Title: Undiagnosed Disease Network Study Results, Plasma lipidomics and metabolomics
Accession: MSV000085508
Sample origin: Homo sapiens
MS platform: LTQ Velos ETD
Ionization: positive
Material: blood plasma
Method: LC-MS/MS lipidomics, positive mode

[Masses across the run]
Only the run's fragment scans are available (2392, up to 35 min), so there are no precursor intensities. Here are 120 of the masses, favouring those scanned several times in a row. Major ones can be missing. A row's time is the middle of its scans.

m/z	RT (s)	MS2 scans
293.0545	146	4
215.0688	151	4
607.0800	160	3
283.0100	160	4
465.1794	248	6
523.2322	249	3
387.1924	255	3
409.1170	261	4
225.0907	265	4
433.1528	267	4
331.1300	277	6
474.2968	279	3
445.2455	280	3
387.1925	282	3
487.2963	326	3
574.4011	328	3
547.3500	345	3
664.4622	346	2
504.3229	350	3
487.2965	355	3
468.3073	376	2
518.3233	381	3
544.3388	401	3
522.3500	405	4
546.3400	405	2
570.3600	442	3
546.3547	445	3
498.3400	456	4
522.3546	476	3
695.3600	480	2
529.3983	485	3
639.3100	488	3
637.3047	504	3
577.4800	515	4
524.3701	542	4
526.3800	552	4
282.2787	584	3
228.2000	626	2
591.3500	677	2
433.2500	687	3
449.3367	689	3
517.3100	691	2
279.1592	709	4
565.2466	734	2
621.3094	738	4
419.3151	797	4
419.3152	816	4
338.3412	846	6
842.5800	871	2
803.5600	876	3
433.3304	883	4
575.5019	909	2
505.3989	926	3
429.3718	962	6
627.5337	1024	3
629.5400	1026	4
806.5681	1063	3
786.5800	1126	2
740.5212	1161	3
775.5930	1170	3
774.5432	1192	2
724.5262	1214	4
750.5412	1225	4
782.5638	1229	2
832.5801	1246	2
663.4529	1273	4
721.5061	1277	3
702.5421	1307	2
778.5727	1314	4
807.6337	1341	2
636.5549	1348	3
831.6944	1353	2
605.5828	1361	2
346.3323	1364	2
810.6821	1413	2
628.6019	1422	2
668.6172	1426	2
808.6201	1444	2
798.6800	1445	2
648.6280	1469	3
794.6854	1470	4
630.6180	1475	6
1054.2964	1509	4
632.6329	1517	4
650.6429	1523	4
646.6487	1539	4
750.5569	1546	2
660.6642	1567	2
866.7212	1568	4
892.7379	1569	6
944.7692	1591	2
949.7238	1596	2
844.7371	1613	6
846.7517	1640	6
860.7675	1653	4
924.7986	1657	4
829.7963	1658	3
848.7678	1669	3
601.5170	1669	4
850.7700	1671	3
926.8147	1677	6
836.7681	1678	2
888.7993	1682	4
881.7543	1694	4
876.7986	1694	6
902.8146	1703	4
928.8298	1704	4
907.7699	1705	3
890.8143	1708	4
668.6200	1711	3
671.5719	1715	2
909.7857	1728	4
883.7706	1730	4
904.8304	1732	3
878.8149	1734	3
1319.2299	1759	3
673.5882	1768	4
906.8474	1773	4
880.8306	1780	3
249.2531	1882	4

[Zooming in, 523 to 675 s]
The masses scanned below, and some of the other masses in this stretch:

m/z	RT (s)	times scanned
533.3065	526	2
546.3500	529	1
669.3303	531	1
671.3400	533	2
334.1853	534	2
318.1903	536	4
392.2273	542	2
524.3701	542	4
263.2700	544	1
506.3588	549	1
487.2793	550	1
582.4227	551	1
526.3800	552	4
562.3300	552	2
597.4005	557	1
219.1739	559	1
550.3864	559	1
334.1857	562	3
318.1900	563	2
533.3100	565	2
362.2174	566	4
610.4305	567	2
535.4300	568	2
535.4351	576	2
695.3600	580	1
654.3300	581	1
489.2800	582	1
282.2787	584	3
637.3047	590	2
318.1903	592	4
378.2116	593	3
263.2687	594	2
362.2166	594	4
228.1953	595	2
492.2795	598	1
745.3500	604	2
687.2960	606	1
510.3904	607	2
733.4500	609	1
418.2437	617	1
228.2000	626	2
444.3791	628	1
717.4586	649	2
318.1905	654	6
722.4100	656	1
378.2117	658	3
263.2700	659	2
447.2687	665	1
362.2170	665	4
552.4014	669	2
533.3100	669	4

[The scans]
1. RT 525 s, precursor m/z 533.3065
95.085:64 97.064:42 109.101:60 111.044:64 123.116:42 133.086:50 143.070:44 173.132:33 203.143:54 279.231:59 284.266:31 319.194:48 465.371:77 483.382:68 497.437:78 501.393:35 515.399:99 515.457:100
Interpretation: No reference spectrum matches. No formula scored well. By mass alone: 173.132 C13H17+, 143.070 C7H11O3+, 133.086 C6H13O3+, 123.116 C9H15+, 111.044 C6H7O2+, 109.101 C8H13+, 95.085 C7H11+. Possible markers: 133.086 (polyethylene glycol unit).

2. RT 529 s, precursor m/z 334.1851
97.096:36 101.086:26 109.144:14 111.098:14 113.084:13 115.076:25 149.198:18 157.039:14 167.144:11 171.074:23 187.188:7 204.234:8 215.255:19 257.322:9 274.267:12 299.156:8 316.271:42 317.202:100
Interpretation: Ion formula C15H28NO7+; adduct and structure open. This scan alone may not settle the call.

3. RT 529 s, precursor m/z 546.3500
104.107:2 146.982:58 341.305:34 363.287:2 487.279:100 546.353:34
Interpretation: Probably LPC 18:0, C26H54NO7P, as [M+Na]+. Confidence 0.74.
Peaks:
146.982 = C2H5NaO4P+
341.305 = C21H41O3+
487.279 = C23H45NaO7P+ loss of C3H9N
546.353 = C26H54NNaO7P+ (precursor)

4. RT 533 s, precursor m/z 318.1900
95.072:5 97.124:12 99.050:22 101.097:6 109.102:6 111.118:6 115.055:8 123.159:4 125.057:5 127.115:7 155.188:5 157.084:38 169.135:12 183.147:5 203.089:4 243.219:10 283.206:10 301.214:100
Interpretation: Ion formula C15H28NO6+; adduct and structure open. This scan alone may not settle the call. Some main peaks are unassigned, so the spectrum may be mixed.

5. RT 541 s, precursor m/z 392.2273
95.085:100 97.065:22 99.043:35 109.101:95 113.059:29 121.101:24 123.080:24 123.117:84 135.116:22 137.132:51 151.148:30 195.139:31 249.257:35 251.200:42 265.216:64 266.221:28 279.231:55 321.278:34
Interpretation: Tentative composition C18H34NO8+. The call may need more than this one scan. Confidence 0.59.
Peaks:
95.085 = C7H11+
97.065 = C6H9O+
99.043 = C5H7O2+
109.101 = C8H13+
113.059 = C6H9O2+
121.101 = C9H13+
123.080 = C8H11O+
123.117 = C9H15+
135.116 = C10H15+
137.132 = C10H17+
151.148 = C11H19+
251.200 = C16H27O2+
265.216 = C17H29O2+

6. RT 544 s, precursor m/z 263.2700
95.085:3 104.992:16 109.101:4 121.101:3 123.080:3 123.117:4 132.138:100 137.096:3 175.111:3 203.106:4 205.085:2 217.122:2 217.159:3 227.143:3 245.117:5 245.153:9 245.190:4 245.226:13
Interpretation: Tentative composition C14H35N2O2+. Confidence 0.74.
Peaks:
109.101 = C8H13+
132.138 = C7H18NO+

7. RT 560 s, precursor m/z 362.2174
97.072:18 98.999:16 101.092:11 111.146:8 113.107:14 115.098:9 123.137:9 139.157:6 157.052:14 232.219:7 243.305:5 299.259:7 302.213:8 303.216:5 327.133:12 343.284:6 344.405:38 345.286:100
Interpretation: Ion formula C17H32NO7+; adduct and structure open. This scan alone may not settle the call.

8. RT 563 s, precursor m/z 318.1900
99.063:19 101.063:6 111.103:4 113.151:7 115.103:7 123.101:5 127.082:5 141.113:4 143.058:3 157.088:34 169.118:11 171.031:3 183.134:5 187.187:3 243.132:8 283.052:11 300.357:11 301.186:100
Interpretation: Ion formula C15H28NO6+; adduct and structure open. This scan alone may not settle the call.

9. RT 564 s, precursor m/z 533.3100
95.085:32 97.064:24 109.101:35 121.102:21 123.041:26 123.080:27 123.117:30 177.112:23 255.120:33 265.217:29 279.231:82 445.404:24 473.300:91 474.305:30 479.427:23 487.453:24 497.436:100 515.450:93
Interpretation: Tentative composition C30H45O8+. This scan alone may not settle the call.

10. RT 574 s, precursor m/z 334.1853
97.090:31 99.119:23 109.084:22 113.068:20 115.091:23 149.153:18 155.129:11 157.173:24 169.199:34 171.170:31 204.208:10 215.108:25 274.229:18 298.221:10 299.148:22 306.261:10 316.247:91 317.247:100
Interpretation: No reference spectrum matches. No formula scored well. Neutral losses: H2O + NH3 to 299.148. By mass alone: 155.129 C7H15N4+.

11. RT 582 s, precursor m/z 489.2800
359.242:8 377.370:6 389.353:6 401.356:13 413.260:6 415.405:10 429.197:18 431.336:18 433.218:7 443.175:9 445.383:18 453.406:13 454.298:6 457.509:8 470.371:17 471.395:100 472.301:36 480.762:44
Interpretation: Tentative composition C26H42NaO7+. This scan alone may not settle the call.

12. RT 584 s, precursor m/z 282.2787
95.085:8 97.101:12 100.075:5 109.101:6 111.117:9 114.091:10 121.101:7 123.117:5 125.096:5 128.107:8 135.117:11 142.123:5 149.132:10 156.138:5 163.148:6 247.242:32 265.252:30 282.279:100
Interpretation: Tentatively the lipid FA 18:1 amide (C18H35NO, [M+H]+). Confidence 0.53.
Peaks:
95.085 = C7H11+
97.101 = C7H13+
100.075 = C5H10NO+
109.101 = C8H13+
111.117 = C8H15+
114.091 = C6H12NO+
121.101 = C9H13+
123.117 = C9H15+
125.096 = C8H13O+
128.107 = C7H14NO+
135.117 = C10H15+
142.123 = C8H16NO+
149.132 = C11H17+
156.138 = C9H18NO+
247.242 = C18H31+ loss of H2O + NH3
265.252 = C18H33O+ loss of NH3
282.279 = C18H36NO+ (precursor)

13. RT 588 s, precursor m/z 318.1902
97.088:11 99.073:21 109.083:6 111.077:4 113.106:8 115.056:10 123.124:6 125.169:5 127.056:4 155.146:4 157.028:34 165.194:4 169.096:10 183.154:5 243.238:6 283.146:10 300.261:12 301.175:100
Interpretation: Ion formula C15H28NO6+; adduct and structure open. This scan alone may not settle the call. Some main peaks are unassigned, so the spectrum may be mixed.

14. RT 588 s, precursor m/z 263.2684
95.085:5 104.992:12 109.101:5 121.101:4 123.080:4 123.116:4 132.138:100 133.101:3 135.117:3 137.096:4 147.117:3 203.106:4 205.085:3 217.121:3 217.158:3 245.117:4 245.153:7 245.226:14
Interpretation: Tentative composition C14H35N2O2+. Confidence 0.74.
Peaks:
95.085 = C7H11+
109.101 = C8H13+
132.138 = C7H18NO+

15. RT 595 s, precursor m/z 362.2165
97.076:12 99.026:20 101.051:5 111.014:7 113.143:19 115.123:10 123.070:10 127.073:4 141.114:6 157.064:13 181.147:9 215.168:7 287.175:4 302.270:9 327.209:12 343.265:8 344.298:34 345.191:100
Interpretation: Likely formula C17H28O7 ([M+NH4]+, ion C17H32NO7+). This scan alone may not settle the call. Confidence 0.75.
Peaks:
157.064 = C11H9O+
345.191 = C17H29O7+ loss of NH3

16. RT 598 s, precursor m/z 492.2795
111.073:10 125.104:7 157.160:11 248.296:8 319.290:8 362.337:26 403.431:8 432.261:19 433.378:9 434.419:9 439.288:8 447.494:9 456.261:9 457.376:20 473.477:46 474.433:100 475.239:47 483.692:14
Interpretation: Ion formula C23H42NO10+; adduct and structure open. This scan alone may not settle the call.

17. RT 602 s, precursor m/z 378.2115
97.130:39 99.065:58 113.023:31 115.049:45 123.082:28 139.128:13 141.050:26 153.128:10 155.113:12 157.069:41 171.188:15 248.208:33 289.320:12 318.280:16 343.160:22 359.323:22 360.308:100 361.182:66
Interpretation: Tentative composition C17H32NO8+. This scan alone may not settle the call.

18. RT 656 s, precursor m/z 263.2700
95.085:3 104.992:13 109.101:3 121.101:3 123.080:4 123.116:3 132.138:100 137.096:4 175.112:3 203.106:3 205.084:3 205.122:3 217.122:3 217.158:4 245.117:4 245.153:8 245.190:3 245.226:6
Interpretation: Tentative composition C14H35N2O2+. Confidence 0.74.
Peaks:
132.138 = C7H18NO+

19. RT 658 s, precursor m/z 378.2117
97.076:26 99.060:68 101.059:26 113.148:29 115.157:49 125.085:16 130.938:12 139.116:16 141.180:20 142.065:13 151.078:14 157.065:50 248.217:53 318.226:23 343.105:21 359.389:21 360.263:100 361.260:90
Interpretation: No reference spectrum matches. No formula scored well. By mass alone: 142.065 C10H8N+, 97.076 C5H9N2+.

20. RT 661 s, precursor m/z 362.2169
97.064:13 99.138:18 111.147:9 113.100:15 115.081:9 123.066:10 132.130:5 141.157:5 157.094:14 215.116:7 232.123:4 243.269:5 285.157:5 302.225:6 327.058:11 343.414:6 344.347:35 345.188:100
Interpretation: Ion formula C17H32NO7+; adduct and structure open. This scan alone may not settle the call.

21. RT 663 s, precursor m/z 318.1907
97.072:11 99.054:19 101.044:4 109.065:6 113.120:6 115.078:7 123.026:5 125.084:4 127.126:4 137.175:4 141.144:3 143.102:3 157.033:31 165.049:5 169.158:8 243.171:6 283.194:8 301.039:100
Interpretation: Ion formula C15H28NO6+; adduct and structure open. This scan alone may not settle the call. Some main peaks are unassigned, so the spectrum may be mixed.

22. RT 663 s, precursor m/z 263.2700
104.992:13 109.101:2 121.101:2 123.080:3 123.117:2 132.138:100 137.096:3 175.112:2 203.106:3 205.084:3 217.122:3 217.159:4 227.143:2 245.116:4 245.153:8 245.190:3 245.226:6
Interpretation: Tentative composition C14H35N2O2+. Confidence 0.74.
Peaks:
132.138 = C7H18NO+

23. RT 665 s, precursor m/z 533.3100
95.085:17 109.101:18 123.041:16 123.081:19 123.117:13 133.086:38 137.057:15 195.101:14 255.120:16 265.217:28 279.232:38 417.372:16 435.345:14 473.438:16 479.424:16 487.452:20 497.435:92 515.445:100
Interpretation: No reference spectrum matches. No formula scored well. By mass alone: 133.086 C6H13O3+, 123.117 C9H15+, 123.081 C8H11O+, 109.101 C8H13+, 95.085 C7H11+. Possible markers: 133.086 (polyethylene glycol unit).

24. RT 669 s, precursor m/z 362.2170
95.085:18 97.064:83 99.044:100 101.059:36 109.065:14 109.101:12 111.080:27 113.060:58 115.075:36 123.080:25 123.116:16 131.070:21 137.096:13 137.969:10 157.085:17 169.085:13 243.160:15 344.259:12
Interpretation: Likely formula C17H28O7 ([M+NH4]+, ion C17H32NO7+). Confidence 0.78.
Peaks:
95.085 = C7H11+
97.064 = C6H9O+
99.044 = C5H7O2+
101.059 = C5H9O2+
109.065 = C7H9O+
109.101 = C8H13+
111.080 = C7H11O+
113.060 = C6H9O2+
115.075 = C6H11O2+
123.080 = C8H11O+
123.116 = C9H15+
131.070 = C6H11O3+
137.096 = C9H13O+
157.085 = C8H13O3+
169.085 = C9H13O3+

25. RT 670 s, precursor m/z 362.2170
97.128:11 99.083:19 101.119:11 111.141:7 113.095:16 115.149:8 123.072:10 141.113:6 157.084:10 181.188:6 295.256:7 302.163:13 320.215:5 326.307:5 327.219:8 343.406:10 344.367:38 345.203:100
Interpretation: Ion formula C17H32NO7+; adduct and structure open. This scan alone may not settle the call.

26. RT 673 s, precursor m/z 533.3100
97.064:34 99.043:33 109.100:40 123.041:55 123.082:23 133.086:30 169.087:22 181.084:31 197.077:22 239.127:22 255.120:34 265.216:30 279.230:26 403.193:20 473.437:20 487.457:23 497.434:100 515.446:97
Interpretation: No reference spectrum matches. No formula scored well. By mass alone: 133.086 C6H13O3+, 109.100 C8H13+. Possible markers: 133.086 (polyethylene glycol unit).

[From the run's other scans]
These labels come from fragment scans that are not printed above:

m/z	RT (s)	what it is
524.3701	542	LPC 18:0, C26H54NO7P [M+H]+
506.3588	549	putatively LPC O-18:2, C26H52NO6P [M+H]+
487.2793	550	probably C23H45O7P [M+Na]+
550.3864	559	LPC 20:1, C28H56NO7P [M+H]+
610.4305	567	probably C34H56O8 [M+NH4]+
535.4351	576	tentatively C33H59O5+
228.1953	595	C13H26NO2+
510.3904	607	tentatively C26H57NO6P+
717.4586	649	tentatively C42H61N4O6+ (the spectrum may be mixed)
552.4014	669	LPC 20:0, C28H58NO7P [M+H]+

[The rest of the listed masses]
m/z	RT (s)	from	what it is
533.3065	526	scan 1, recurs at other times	no label (perhaps background, or a peak's tail)
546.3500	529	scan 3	likely LPC 18:0, C26H54NO7P [M+Na]+
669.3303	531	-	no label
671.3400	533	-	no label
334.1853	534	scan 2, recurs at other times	probably C15H28NO7+ (perhaps background, or a peak's tail)
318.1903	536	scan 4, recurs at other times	probably C15H28NO6+ (the spectrum may be mixed) (perhaps background, or a peak's tail)
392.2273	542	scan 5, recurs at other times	tentatively C18H34NO8+ (perhaps background, or a peak's tail)
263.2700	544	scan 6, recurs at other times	tentatively C14H35N2O2+ (perhaps background, or a peak's tail)
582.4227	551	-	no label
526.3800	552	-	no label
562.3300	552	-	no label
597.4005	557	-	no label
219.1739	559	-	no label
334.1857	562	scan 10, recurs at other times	no label (perhaps background, or a peak's tail)
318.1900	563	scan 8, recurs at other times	probably C15H28NO6+ (perhaps background, or a peak's tail)
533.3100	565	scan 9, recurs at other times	tentatively C30H45O8+ (perhaps background, or a peak's tail)
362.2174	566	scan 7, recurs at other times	probably C17H32NO7+ (perhaps background, or a peak's tail)
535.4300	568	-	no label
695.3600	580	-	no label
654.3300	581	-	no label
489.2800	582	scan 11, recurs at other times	tentatively C26H42NaO7+ (perhaps background, or a peak's tail)
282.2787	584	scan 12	tentatively FA 18:1 amide, C18H35NO [M+H]+, usually a lab contaminant
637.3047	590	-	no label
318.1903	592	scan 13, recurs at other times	probably C15H28NO6+ (the spectrum may be mixed) (perhaps background, or a peak's tail)
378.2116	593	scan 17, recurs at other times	tentatively C17H32NO8+ (perhaps background, or a peak's tail)
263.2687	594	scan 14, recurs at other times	tentatively C14H35N2O2+ (perhaps background, or a peak's tail)
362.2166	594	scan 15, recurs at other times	probably C17H28O7 [M+NH4]+ (perhaps background, or a peak's tail)
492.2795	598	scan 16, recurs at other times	probably C23H42NO10+ (perhaps background, or a peak's tail)
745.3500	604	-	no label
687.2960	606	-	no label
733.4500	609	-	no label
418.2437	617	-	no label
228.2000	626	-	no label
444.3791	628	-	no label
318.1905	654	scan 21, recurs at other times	probably C15H28NO6+ (the spectrum may be mixed) (perhaps background, or a peak's tail)
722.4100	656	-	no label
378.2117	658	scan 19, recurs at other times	no label (perhaps background, or a peak's tail)
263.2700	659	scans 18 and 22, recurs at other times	tentatively C14H35N2O2+ (perhaps background, or a peak's tail)
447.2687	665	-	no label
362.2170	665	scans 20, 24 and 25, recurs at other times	probably C17H28O7 [M+NH4]+ (perhaps background, or a peak's tail)
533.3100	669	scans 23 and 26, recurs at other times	no label (perhaps background, or a peak's tail)